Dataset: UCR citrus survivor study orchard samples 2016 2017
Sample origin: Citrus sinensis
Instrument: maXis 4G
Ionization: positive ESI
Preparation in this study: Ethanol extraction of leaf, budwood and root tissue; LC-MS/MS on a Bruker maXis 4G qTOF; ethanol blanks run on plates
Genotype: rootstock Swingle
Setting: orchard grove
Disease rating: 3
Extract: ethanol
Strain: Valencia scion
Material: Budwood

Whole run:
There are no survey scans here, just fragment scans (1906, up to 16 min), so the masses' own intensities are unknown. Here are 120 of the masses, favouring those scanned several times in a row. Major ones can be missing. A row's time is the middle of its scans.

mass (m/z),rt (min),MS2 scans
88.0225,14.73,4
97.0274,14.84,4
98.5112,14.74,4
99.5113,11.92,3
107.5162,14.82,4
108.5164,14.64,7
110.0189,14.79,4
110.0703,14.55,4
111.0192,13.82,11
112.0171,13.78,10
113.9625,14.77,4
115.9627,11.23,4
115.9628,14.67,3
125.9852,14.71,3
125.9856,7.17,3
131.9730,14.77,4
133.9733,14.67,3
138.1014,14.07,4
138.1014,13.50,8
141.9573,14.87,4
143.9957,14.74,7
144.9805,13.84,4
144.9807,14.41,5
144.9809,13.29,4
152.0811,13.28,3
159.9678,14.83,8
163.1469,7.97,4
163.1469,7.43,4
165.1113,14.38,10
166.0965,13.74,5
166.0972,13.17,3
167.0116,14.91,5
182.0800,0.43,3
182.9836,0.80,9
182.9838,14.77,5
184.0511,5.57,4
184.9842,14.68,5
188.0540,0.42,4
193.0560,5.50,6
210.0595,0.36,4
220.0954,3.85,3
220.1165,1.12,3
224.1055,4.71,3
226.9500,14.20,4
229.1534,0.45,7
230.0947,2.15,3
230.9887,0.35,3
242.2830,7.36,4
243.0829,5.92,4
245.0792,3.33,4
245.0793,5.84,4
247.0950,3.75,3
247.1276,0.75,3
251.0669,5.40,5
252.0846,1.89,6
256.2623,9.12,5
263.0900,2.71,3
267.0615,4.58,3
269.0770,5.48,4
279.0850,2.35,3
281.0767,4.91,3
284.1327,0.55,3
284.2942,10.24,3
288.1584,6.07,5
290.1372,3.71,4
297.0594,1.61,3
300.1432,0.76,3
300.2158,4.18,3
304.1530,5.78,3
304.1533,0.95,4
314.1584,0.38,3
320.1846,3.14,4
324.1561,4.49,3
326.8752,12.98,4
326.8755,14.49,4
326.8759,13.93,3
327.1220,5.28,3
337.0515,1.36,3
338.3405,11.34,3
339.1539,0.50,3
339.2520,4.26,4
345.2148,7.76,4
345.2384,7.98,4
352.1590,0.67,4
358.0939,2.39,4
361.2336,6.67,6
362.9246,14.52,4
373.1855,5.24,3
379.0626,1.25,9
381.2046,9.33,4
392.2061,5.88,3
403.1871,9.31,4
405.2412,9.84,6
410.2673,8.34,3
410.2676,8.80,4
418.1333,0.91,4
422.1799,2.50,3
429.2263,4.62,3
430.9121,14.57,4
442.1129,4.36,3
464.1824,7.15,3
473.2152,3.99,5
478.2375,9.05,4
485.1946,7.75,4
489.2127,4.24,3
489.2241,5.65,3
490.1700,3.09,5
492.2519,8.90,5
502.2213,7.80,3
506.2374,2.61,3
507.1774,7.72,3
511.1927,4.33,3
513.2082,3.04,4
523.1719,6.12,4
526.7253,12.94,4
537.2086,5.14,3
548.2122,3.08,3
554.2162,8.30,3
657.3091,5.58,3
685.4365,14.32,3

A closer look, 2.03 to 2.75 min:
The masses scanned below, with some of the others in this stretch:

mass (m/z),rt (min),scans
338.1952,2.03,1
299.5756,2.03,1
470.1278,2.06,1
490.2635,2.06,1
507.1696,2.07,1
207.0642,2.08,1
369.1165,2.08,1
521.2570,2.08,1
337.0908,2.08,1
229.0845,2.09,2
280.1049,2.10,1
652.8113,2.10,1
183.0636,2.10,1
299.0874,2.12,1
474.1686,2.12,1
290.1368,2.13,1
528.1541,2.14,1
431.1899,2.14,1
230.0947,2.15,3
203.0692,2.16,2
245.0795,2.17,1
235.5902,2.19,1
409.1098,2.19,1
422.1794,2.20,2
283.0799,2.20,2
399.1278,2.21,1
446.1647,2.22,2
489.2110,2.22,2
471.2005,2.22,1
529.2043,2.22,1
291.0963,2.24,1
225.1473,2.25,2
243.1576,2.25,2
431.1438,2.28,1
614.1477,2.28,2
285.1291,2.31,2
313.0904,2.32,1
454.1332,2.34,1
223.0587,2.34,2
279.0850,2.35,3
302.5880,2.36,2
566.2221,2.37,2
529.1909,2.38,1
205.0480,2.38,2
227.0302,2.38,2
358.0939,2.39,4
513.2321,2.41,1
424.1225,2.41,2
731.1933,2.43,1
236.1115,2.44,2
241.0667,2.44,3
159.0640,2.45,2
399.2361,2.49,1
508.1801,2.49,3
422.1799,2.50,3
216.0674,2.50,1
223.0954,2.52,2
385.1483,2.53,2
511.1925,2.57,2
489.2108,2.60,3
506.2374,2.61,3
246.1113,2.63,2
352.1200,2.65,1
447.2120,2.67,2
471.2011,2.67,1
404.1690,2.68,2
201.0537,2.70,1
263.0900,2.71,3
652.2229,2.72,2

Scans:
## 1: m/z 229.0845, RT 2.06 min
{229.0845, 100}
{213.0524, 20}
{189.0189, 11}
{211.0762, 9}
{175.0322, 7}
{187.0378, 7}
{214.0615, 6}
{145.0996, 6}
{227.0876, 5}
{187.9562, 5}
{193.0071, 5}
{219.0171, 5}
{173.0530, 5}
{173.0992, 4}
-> Best ion formula, uncertain: C14H13O3+.

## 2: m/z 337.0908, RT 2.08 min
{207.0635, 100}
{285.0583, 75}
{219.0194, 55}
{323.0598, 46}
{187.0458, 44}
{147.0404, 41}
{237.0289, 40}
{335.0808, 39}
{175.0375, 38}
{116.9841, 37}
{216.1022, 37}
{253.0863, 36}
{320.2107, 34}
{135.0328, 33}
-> Mass differences fit C6H10O5 to 175.0375.

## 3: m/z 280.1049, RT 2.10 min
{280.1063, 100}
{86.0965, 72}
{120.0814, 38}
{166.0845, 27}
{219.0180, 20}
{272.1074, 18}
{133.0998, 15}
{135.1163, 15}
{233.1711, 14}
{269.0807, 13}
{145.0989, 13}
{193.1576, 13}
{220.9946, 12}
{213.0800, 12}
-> By mass alone: 86.0965 C5H12N+. Possible markers: 86.0965 (leucine or isoleucine immonium).

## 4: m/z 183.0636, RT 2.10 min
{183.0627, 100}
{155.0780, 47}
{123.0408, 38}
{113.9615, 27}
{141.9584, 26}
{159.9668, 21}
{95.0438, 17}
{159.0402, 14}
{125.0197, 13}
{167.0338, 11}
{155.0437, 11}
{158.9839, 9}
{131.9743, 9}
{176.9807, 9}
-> The ion is C9H11O4+. A better scan would help confirm this. Much of the strong signal is not assigned to this ion.

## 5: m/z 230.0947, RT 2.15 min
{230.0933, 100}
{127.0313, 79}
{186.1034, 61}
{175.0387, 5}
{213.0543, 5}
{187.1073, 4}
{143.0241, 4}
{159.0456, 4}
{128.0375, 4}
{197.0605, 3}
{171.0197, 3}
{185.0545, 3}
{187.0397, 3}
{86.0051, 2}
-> The ion is C9H16N3O2S+. (p = 1.00). Class: Carboxylic acids and derivatives.
Peak formulas, by exact mass: m/z 230.0933 precursor; m/z 186.1034 C8H16N3S+; m/z 159.0456 C7H11O2S+; m/z 127.0313 C5H7N2S+

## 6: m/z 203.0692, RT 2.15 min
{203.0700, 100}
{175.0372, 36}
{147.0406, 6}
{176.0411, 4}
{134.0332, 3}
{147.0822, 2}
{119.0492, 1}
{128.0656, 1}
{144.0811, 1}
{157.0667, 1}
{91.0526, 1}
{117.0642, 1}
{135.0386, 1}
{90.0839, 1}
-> Best ion formula, uncertain: C12H11O3+. Possibly formed in the source. (p = 0.84).
Peak formulas, by exact mass: m/z 203.0700 precursor; m/z 175.0372 C10H7O3+; m/z 119.0492 C8H7O+

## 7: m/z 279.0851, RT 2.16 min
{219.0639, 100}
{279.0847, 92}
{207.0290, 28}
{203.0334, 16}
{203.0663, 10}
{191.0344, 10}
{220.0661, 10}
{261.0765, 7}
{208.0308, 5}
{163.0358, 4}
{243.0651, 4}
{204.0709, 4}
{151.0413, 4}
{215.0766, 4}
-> Best ion formula, uncertain: C14H15O6+. (p = 0.83).
Peak formulas, by exact mass: m/z 279.0847 precursor; m/z 243.0651 C14H11O4+; m/z 219.0639 C12H11O4+; m/z 207.0290 C10H7O5+; m/z 203.0334 C11H7O4+

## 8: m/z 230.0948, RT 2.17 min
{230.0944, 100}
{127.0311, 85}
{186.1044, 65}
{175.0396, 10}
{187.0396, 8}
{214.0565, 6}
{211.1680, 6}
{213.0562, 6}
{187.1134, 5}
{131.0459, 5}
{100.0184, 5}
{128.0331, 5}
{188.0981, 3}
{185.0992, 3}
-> The ion is C9H16N3O2S+. (p = 1.00). Class: Carboxylic acids and derivatives.
Peak formulas, by exact mass: m/z 230.0944 precursor; m/z 186.1044 C8H16N3S+; m/z 127.0311 C5H7N2S+

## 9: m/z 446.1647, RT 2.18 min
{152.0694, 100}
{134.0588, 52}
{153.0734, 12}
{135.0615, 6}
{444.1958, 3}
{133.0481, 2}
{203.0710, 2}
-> Likely formula C19H27NO11 ([M+H]+, ion C19H28NO11+). (p = 0.95).
Possible structures for C19H27NO11 [M+H]+ (probability): Lucuminamide, NC(=O)C(OC1OC(COC2OCC(O)C(O)C2O)C(O)C(O)C1O)c1ccccc1 (7%); CNc1ccccc1C(=O)OC1OC(COC2OCC(O)C(O)C2O)C(O)C(O)C1O (in silico) (5%); CNc1ccccc1C(=O)OC1OC(COC2OCC(O)(CO)C2O)C(O)C(O)C1O (in silico) (3%); other (85%)
Peak formulas, by exact mass: m/z 152.0694 C8H10NO2+; m/z 134.0588 C8H8NO+

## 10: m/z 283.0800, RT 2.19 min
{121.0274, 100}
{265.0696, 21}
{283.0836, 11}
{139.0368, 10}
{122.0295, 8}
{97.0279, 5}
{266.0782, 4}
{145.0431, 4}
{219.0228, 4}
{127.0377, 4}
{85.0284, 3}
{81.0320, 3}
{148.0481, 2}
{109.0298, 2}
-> The ion is C13H15O7+. (p = 1.00).
Peak formulas, by exact mass: m/z 265.0696 C13H13O6+; m/z 139.0368 C7H7O3+; m/z 121.0274 C7H5O2+; m/z 97.0279 C5H5O2+

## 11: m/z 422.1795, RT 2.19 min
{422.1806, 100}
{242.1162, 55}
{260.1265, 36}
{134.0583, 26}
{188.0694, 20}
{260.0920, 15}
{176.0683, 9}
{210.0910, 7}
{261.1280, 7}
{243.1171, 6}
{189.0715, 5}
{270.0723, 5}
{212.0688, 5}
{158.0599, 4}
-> Likely formula C21H27NO8 ([M+H]+, ion C21H28NO8+). (p = 0.95). Class: Quinolines and derivatives.
Peak formulas, by exact mass: m/z 422.1806 precursor; m/z 260.1265 C15H18NO3+; m/z 260.0920 C14H14NO4+; m/z 242.1162 C15H16NO2+; m/z 212.0688 C13H10NO2+; m/z 210.0910 C14H12NO+; m/z 188.0694 C11H10NO2+; m/z 176.0683 C10H10NO2+; m/z 158.0599 C10H8NO+; m/z 134.0583 C8H8NO+

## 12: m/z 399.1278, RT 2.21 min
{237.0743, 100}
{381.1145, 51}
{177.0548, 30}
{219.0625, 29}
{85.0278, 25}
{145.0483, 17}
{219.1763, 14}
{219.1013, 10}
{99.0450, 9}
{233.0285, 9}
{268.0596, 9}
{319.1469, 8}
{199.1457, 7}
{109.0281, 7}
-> Best ion formula, uncertain: C18H23O10+. (p = 0.84).
Peak formulas, by exact mass: m/z 381.1145 C18H21O9+; m/z 237.0743 C12H13O5+; m/z 233.0285 C8H9O8+; m/z 219.1013 C13H15O3+; m/z 219.0625 C12H11O4+; m/z 199.1457 C15H19+; m/z 177.0548 C10H9O3+; m/z 145.0483 C6H9O4+; m/z 109.0281 C6H5O2+; m/z 85.0278 C4H5O2+

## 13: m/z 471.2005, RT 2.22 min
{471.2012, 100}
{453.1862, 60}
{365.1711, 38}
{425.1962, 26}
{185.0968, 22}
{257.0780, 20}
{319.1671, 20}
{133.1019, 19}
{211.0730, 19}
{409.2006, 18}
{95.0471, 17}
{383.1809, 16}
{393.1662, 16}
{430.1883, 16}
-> Likely Limonin, CC1(C)OC2CC(=O)OCC23C1CC(=O)C1(C)C3CCC2(C)C(c3ccoc3)OC(=O)C3OC321 or a close isomer (C26H30O8, [M+H]+). (p = 0.80).
Possible structures for C26H30O8 [M+H]+ (probability): Limonin, CC1(C)OC2CC(=O)OCC23C1CC(=O)C1(C)C3CCC2(C)C(c3ccoc3)OC(=O)C3OC321 (45%); Seneganolide, CC1(C)C(=O)C2CC34OC2(O)C2(COC(=O)CC12)C3CCC1(C)C(c2ccoc2)OC(=O)CC14 (6%); C=C1C2CC3(C)C(c4ccoc4)OC(=O)CC13OC1CC(=O)C(C)(C)C(CC(=O)O)C1(C)C2=O (in silico) (4%); CC1(C)OC2CC(=O)OCC23C1C(=O)CC1(C)C3CCC2(C)C(c3ccoc3)OC(=O)C3OC321 (3%); other (42%)
Peak formulas, by exact mass: m/z 471.2012 precursor; m/z 453.1862 C26H29O7+; m/z 425.1962 C25H29O6+; m/z 409.2006 C25H29O5+; m/z 393.1662 C24H25O5+; m/z 383.1809 C23H27O5+; m/z 365.1711 C23H25O4+; m/z 319.1671 C22H23O2+; m/z 257.0780 C15H13O4+; m/z 211.0730 C14H11O2+; m/z 95.0471 C6H7O+

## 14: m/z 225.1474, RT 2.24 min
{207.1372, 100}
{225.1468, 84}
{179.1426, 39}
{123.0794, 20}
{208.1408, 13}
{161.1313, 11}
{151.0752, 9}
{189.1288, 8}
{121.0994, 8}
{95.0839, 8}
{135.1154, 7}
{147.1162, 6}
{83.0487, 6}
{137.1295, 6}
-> The ion is C13H21O3+. (p = 1.00).
Peak formulas, by exact mass: m/z 225.1468 precursor; m/z 207.1372 C13H19O2+; m/z 179.1426 C12H19O+; m/z 161.1313 C12H17+; m/z 151.0752 C9H11O2+; m/z 147.1162 C11H15+; m/z 135.1154 C10H15+; m/z 123.0794 C8H11O+; m/z 121.0994 C9H13+; m/z 95.0839 C7H11+; m/z 83.0487 C5H7O+

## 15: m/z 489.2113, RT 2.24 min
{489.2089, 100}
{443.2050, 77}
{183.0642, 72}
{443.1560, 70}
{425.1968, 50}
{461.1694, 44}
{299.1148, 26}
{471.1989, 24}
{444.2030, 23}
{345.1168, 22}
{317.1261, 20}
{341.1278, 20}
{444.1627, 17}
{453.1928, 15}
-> Best ion formula, uncertain: C26H33O9+. A better scan would help confirm this.

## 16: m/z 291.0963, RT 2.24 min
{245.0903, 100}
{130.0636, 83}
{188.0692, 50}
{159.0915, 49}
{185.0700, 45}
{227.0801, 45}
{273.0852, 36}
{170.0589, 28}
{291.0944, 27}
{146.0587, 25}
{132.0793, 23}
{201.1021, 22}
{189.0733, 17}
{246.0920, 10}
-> Tentatively Malonyltryptophan, O=C(O)CC(=O)NC(Cc1c[nH]c2ccccc12)C(=O)O (C14H14N2O5, [M+H]+). (p = 0.65). Class: Carboxylic acids and derivatives.
Possible structures for C14H14N2O5 [M+H]+ (probability): Malonyltryptophan, O=C(O)CC(=O)NC(Cc1c[nH]c2ccccc12)C(=O)O (65%); other (35%)
Peak formulas, by exact mass: m/z 291.0944 precursor; m/z 273.0852 C14H13N2O4+; m/z 245.0903 C13H13N2O3+; m/z 227.0801 C13H11N2O2+; m/z 201.1021 C12H13N2O+; m/z 188.0692 C11H10NO2+; m/z 185.0700 C11H9N2O+; m/z 170.0589 C11H8NO+; m/z 159.0915 C10H11N2+; m/z 146.0587 C9H8NO+; m/z 132.0793 C9H10N+; m/z 130.0636 C9H8N+

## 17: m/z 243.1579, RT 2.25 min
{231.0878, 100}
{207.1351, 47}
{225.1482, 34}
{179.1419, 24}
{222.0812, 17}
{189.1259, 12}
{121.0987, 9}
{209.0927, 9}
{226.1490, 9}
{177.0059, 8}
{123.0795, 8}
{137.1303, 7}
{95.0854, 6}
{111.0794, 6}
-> Likely formula C13H22O4 ([M+H]+, ion C13H23O4+). (p = 0.80).
Peak formulas, by exact mass: m/z 225.1482 C13H21O3+; m/z 207.1351 C13H19O2+; m/z 189.1259 C13H17O+; m/z 179.1419 C12H19O+; m/z 137.1303 C10H17+; m/z 123.0795 C8H11O+; m/z 111.0794 C7H11O+; m/z 95.0854 C7H11+

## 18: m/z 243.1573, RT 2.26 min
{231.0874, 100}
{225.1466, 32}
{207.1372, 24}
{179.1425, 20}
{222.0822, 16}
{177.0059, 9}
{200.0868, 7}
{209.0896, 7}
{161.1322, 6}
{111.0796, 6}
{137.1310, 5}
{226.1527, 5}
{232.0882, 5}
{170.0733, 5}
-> Likely formula C13H22O4 ([M+H]+, ion C13H23O4+). Much of the strong signal is not assigned to this ion.

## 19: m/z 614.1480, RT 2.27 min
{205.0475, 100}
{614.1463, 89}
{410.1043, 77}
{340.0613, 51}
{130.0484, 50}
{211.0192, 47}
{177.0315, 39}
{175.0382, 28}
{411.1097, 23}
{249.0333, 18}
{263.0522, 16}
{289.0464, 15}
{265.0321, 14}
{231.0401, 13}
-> Best ion formula, uncertain: C25H32N3O11S2+. (p = 0.68).
Peak formulas, by exact mass: m/z 614.1463 precursor; m/z 205.0475 C11H9O4+; m/z 175.0382 C10H7O3+; m/z 130.0484 C5H8NO3+

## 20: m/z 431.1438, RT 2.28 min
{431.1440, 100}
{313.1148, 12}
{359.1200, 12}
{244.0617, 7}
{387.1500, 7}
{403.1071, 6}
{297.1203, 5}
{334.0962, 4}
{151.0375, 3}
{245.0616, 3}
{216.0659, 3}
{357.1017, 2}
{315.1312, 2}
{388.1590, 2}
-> Mass differences fit C2H4 to 403.1071, CO2 to 387.1500.

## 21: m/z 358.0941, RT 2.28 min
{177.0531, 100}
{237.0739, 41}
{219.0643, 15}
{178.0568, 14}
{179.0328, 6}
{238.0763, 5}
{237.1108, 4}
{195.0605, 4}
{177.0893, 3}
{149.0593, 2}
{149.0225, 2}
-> Best ion formula, uncertain: C15H20NO7S+. (p = 0.85).
Peak formulas, by exact mass: m/z 237.1108 C13H17O4+; m/z 237.0739 C12H13O5+; m/z 219.0643 C12H11O4+; m/z 179.0328 C9H7O4+; m/z 177.0531 C10H9O3+

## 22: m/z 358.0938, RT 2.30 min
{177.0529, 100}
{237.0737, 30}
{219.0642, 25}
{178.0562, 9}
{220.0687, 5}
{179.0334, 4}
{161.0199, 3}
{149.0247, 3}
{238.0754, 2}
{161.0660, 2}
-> Best ion formula, uncertain: C15H20NO7S+. (p = 0.85).
Peak formulas, by exact mass: m/z 237.0737 C12H13O5+; m/z 219.0642 C12H11O4+; m/z 177.0529 C10H9O3+

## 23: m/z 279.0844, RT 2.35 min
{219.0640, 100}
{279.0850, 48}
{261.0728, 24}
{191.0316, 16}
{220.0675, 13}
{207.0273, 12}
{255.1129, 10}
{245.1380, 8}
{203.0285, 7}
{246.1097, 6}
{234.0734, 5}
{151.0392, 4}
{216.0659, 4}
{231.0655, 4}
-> Best ion formula, uncertain: C14H15O6+. A better scan would help confirm this. (p = 0.82).
Peak formulas, by exact mass: m/z 279.0850 precursor; m/z 261.0728 C14H13O5+; m/z 219.0640 C12H11O4+; m/z 207.0273 C10H7O5+; m/z 191.0316 C10H7O4+; m/z 151.0392 C8H7O3+

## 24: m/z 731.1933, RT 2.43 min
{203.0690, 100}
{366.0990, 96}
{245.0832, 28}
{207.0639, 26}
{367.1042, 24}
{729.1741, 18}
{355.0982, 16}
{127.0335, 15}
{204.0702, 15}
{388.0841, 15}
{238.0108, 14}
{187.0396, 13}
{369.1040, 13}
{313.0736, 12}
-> Best ion formula, uncertain: C34H39N2O12S2+. Another ion of the same compound would help confirm this. (p = 0.62).
Peak formulas, by exact mass: m/z 207.0639 C11H11O4+; m/z 203.0690 C12H11O3+; m/z 187.0396 C8H11O3S+

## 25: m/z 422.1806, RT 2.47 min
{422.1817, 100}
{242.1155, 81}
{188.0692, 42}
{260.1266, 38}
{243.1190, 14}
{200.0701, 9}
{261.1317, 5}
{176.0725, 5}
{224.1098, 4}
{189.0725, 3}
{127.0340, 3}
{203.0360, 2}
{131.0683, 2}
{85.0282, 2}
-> Likely formula C21H27NO8 ([M+H]+, ion C21H28NO8+). (p = 0.97). Class: Quinolines and derivatives.
Peak formulas, by exact mass: m/z 422.1817 precursor; m/z 260.1266 C15H18NO3+; m/z 242.1155 C15H16NO2+; m/z 224.1098 C8H18NO6+; m/z 200.0701 C12H10NO2+; m/z 188.0692 C11H10NO2+

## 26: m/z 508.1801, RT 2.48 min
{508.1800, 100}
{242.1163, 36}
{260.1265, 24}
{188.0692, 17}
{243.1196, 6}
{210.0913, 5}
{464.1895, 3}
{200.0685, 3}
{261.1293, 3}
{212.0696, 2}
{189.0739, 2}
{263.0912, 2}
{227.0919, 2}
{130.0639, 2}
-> Likely formula C24H29NO11 ([M+H]+, ion C24H30NO11+). (p = 0.92). Class: Quinolines and derivatives.
Peak formulas, by exact mass: m/z 508.1800 precursor; m/z 464.1895 C23H30NO9+; m/z 263.0912 C14H15O5+; m/z 260.1265 C15H18NO3+; m/z 242.1163 C15H16NO2+; m/z 212.0696 C13H10NO2+; m/z 210.0913 C14H12NO+; m/z 200.0685 C12H10NO2+; m/z 188.0692 C11H10NO2+; m/z 130.0639 C9H8N+

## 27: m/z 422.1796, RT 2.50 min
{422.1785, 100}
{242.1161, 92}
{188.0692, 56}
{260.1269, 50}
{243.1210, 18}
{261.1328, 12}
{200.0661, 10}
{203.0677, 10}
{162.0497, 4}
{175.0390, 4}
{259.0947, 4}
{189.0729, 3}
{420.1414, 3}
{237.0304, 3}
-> Likely formula C21H27NO8 ([M+H]+, ion C21H28NO8+). (p = 0.96). Class: Quinolines and derivatives.
Peak formulas, by exact mass: m/z 422.1785 precursor; m/z 260.1269 C15H18NO3+; m/z 259.0947 C15H15O4+; m/z 242.1161 C15H16NO2+; m/z 203.0677 C12H11O3+; m/z 188.0692 C11H10NO2+; m/z 175.0390 C10H7O3+

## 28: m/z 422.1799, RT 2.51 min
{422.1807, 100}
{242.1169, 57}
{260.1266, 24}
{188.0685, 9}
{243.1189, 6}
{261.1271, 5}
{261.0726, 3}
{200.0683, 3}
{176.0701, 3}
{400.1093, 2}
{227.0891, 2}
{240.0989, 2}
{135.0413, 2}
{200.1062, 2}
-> Likely formula C21H27NO8 ([M+H]+, ion C21H28NO8+). (p = 0.96). Class: Quinolines and derivatives.
Peak formulas, by exact mass: m/z 422.1807 precursor; m/z 261.0726 C14H13O5+; m/z 260.1266 C15H18NO3+; m/z 242.1169 C15H16NO2+; m/z 200.0683 C12H10NO2+; m/z 188.0685 C11H10NO2+; m/z 176.0701 C10H10NO2+

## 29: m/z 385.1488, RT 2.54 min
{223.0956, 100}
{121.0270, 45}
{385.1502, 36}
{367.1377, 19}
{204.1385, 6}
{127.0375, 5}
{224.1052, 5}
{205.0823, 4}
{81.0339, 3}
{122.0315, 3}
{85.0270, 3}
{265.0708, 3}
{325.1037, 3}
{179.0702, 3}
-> The ion is C18H25O9+. (p = 0.99).
Peak formulas, by exact mass: m/z 385.1502 precursor; m/z 367.1377 C18H23O8+; m/z 223.0956 C12H15O4+; m/z 127.0375 C6H7O3+; m/z 121.0270 C7H5O2+

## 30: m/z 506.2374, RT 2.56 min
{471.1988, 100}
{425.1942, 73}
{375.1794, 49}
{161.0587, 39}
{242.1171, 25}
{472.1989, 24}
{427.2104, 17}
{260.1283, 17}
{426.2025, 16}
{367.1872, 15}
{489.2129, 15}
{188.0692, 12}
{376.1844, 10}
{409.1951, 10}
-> The ion is C26H36NO9+. (p = 1.00).
Peak formulas, by exact mass: m/z 471.1988 C26H31O8+; m/z 427.2104 C25H31O6+; m/z 425.1942 C25H29O6+; m/z 409.1951 C25H29O5+; m/z 375.1794 C21H27O6+; m/z 367.1872 C23H27O4+; m/z 260.1283 C15H18NO3+; m/z 242.1171 C15H16NO2+; m/z 188.0692 C11H10NO2+; m/z 161.0587 C10H9O2+

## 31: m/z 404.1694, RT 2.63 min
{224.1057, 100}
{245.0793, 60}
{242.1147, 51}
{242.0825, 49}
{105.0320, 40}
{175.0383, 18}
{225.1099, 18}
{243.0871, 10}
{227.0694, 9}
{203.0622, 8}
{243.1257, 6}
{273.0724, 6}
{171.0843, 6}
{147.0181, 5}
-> Likely formula C21H25NO7 ([M+H]+, ion C21H26NO7+). (p = 0.93).
Possible structures for C21H25NO7 [M+H]+ (probability): O=C(NCC(OC1OC(CO)C(O)C(O)C1O)c1ccccc1)c1ccccc1 (49%); other (51%)
Peak formulas, by exact mass: m/z 273.0724 C15H13O5+; m/z 245.0793 C14H13O4+; m/z 242.1147 C15H16NO2+; m/z 227.0694 C14H11O3+; m/z 224.1057 C15H14NO+; m/z 175.0383 C10H7O3+; m/z 105.0320 C7H5O+

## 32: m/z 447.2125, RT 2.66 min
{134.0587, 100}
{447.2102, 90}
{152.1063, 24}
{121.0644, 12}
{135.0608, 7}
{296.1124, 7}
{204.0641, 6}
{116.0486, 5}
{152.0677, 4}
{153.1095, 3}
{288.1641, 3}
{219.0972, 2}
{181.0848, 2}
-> Likely formula C23H30N2O7 ([M+H]+, ion C23H31N2O7+). (p = 0.97). Class: Benzene and substituted derivatives.
Possible structures for C23H30N2O7 [M+H]+ (probability): CNCCc1ccc(OC2OC(COC(=O)c3ccccc3NC)C(O)C(O)C2O)cc1 (in silico) (18%); other (82%)
Peak formulas, by exact mass: m/z 447.2102 precursor; m/z 296.1124 C14H18NO6+; m/z 204.0641 C11H10NO3+; m/z 152.1063 C9H14NO+; m/z 134.0587 C8H8NO+; m/z 121.0644 C8H9O+; m/z 116.0486 C8H6N+

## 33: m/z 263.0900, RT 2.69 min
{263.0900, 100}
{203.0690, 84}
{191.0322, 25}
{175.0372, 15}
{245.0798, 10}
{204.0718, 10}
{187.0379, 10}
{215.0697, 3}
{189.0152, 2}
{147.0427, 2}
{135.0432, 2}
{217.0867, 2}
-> Likely formula C14H14O5 ([M+H]+, ion C14H15O5+). (p = 1.00). Class: Coumarins and derivatives.
Peak formulas, by exact mass: m/z 263.0900 precursor; m/z 245.0798 C14H13O4+; m/z 203.0690 C12H11O3+; m/z 191.0322 C10H7O4+; m/z 187.0379 C11H7O3+; m/z 175.0372 C10H7O3+

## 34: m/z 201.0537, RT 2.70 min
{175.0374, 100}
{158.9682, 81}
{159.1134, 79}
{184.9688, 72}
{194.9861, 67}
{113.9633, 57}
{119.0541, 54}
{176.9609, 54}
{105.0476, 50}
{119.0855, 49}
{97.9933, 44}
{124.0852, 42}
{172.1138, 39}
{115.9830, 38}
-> Unassigned.

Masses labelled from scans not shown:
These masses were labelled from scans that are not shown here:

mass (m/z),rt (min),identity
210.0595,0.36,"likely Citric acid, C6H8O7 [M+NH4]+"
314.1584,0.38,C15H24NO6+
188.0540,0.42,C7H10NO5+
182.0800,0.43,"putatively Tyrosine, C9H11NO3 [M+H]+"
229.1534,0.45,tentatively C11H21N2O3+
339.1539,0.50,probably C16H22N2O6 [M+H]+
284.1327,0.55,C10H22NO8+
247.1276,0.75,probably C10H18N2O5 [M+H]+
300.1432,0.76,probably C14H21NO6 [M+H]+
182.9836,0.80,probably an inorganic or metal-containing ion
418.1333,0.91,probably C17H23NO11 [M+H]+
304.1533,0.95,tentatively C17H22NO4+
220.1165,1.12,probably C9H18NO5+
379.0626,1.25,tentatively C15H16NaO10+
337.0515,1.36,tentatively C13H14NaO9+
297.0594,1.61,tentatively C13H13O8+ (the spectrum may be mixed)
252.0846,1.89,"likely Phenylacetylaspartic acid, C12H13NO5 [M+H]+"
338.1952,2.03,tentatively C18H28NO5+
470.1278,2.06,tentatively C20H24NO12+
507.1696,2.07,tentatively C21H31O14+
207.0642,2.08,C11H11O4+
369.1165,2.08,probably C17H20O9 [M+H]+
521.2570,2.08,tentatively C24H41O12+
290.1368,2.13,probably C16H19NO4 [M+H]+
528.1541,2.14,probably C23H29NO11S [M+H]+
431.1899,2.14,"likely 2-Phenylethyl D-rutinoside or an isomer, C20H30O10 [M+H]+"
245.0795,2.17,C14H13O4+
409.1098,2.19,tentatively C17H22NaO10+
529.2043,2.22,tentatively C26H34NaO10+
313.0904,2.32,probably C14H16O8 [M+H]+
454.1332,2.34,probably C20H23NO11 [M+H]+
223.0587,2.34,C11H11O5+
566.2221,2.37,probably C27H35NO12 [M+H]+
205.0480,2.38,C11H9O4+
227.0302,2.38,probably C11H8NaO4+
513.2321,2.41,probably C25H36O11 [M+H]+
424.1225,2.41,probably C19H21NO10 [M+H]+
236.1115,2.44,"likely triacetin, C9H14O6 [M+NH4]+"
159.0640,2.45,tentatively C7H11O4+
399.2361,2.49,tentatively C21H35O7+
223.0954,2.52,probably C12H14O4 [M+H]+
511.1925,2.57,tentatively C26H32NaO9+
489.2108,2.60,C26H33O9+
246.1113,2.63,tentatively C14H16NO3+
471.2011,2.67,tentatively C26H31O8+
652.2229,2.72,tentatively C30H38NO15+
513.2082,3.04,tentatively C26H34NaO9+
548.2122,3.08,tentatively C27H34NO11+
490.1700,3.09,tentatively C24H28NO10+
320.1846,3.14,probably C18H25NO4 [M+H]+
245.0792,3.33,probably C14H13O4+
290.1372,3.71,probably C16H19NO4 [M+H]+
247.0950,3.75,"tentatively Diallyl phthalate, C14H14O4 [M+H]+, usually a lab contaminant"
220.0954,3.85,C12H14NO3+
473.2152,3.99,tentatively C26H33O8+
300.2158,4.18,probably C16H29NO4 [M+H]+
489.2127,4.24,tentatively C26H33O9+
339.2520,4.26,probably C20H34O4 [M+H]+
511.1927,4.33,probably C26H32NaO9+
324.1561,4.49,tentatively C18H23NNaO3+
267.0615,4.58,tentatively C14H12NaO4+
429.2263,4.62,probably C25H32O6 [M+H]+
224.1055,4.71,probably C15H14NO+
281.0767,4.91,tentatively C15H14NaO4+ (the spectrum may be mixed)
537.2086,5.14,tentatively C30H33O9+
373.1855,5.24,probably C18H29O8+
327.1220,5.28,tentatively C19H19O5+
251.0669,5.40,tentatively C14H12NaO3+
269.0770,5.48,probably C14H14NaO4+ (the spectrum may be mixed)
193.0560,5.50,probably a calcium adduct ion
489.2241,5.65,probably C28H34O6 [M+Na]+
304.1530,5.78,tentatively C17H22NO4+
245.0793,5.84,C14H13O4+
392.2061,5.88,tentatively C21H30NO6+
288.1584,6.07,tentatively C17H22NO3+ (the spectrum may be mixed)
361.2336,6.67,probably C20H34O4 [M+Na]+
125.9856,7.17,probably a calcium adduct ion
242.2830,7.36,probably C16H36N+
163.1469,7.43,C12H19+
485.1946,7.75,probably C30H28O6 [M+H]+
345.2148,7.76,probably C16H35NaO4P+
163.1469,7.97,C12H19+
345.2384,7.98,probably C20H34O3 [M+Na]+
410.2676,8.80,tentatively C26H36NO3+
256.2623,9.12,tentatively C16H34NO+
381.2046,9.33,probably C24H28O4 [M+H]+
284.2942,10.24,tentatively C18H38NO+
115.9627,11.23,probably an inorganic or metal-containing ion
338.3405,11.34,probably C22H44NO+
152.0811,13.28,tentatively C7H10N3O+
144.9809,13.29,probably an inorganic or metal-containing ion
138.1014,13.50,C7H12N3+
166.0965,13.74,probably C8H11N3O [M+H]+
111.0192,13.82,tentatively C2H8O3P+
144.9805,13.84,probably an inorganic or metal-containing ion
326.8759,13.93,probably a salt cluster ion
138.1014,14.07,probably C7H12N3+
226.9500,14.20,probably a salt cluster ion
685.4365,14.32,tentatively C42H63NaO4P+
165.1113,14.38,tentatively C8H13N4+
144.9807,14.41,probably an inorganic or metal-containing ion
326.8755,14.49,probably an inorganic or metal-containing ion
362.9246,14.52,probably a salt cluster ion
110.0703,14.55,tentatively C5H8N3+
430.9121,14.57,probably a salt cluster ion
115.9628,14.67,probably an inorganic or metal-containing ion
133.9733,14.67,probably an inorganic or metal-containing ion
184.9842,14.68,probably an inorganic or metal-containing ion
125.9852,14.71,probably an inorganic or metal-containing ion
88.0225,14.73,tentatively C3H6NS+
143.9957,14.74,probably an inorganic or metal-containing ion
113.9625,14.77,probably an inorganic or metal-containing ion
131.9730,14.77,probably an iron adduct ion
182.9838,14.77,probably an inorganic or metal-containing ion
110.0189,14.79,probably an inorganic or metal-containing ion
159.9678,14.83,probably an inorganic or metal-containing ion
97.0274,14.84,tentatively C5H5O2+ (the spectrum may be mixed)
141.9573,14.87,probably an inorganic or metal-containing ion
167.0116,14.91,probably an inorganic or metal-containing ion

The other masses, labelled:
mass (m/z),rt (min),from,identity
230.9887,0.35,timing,probably [M+K]+ of the molecule that gives 210.0595 (likely Citric acid)
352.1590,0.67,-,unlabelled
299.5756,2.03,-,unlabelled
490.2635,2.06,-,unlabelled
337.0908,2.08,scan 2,unlabelled
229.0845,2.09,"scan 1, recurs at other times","tentatively C14H13O3+ (perhaps background, or a peak's tail)"
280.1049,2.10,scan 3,unlabelled
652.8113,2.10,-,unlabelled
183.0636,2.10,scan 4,probably C9H11O4+ (the spectrum may be mixed)
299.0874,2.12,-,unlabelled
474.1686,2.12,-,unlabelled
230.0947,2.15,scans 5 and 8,C9H16N3O2S+
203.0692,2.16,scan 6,tentatively C12H11O3+
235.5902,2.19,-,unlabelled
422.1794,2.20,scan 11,probably C21H27NO8 [M+H]+
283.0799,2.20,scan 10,C13H15O7+
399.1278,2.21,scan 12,tentatively C18H23O10+
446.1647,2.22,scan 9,probably C19H27NO11 [M+H]+
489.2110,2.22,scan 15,tentatively C26H33O9+
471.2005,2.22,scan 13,"likely Limonin or an isomer, C26H30O8 [M+H]+"
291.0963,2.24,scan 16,"tentatively Malonyltryptophan, C14H14N2O5 [M+H]+"
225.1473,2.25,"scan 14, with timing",probably [M+H-H2O]+ of the molecule that gives 243.1576 (C13H22O4)
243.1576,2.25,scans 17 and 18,probably C13H22O4 [M+H]+
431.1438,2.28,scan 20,unlabelled
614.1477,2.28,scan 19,tentatively C25H32N3O11S2+
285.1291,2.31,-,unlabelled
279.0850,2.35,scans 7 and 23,tentatively C14H15O6+
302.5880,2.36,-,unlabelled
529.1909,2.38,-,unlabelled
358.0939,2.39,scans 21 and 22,tentatively C15H20NO7S+
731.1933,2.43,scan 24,tentatively C34H39N2O12S2+
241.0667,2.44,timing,probably [M+Na]+ of the molecule that gives 236.1115 (likely triacetin)
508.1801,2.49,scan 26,probably C24H29NO11 [M+H]+
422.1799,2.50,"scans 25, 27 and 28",probably C21H27NO8 [M+H]+
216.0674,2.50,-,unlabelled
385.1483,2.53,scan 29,C18H25O9+
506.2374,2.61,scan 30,C26H36NO9+
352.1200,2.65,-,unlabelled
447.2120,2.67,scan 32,probably C23H30N2O7 [M+H]+
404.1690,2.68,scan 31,probably C21H25NO7 [M+H]+
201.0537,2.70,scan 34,unlabelled
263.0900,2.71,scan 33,probably C14H14O5 [M+H]+
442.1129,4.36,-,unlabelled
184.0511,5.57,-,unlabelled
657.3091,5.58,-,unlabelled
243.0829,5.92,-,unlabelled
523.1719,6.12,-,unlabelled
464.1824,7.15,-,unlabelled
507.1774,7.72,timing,probably [M+Na]+ of the molecule that gives 485.1946 (C30H28O6)
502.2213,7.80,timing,probably [M+NH4]+ of the molecule that gives 485.1946 (C30H28O6)
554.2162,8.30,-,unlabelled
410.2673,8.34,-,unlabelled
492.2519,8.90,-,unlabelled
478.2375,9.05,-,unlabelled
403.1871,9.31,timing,probably [M+Na]+ of the molecule that gives 381.2046 (C24H28O4)
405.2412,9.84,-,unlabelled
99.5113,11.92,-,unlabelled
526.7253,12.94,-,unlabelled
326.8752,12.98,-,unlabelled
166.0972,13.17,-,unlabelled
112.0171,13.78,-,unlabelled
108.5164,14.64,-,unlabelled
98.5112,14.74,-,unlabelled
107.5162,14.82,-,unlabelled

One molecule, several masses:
- At 0.36 min, 2 masses probably come from one molecule, likely Citric acid (C6H8O7): 210.0595 [M+NH4]+ and 230.9887 [M+K]+.
- At 2.25 min, 2 masses probably come from one molecule, C13H22O4: 243.1576 [M+H]+ and 225.1473 [M+H-H2O]+.
- At 2.44 min, 2 masses probably come from one molecule, likely triacetin (C9H14O6): 236.1115 [M+NH4]+ and 241.0667 [M+Na]+.
- At 7.75 min, 3 masses probably come from one molecule, C30H28O6: 485.1946 [M+H]+, 507.1774 [M+Na]+ and 502.2213 [M+NH4]+.
- At 9.33 min, 2 masses probably come from one molecule, C24H28O4: 381.2046 [M+H]+ and 403.1871 [M+Na]+.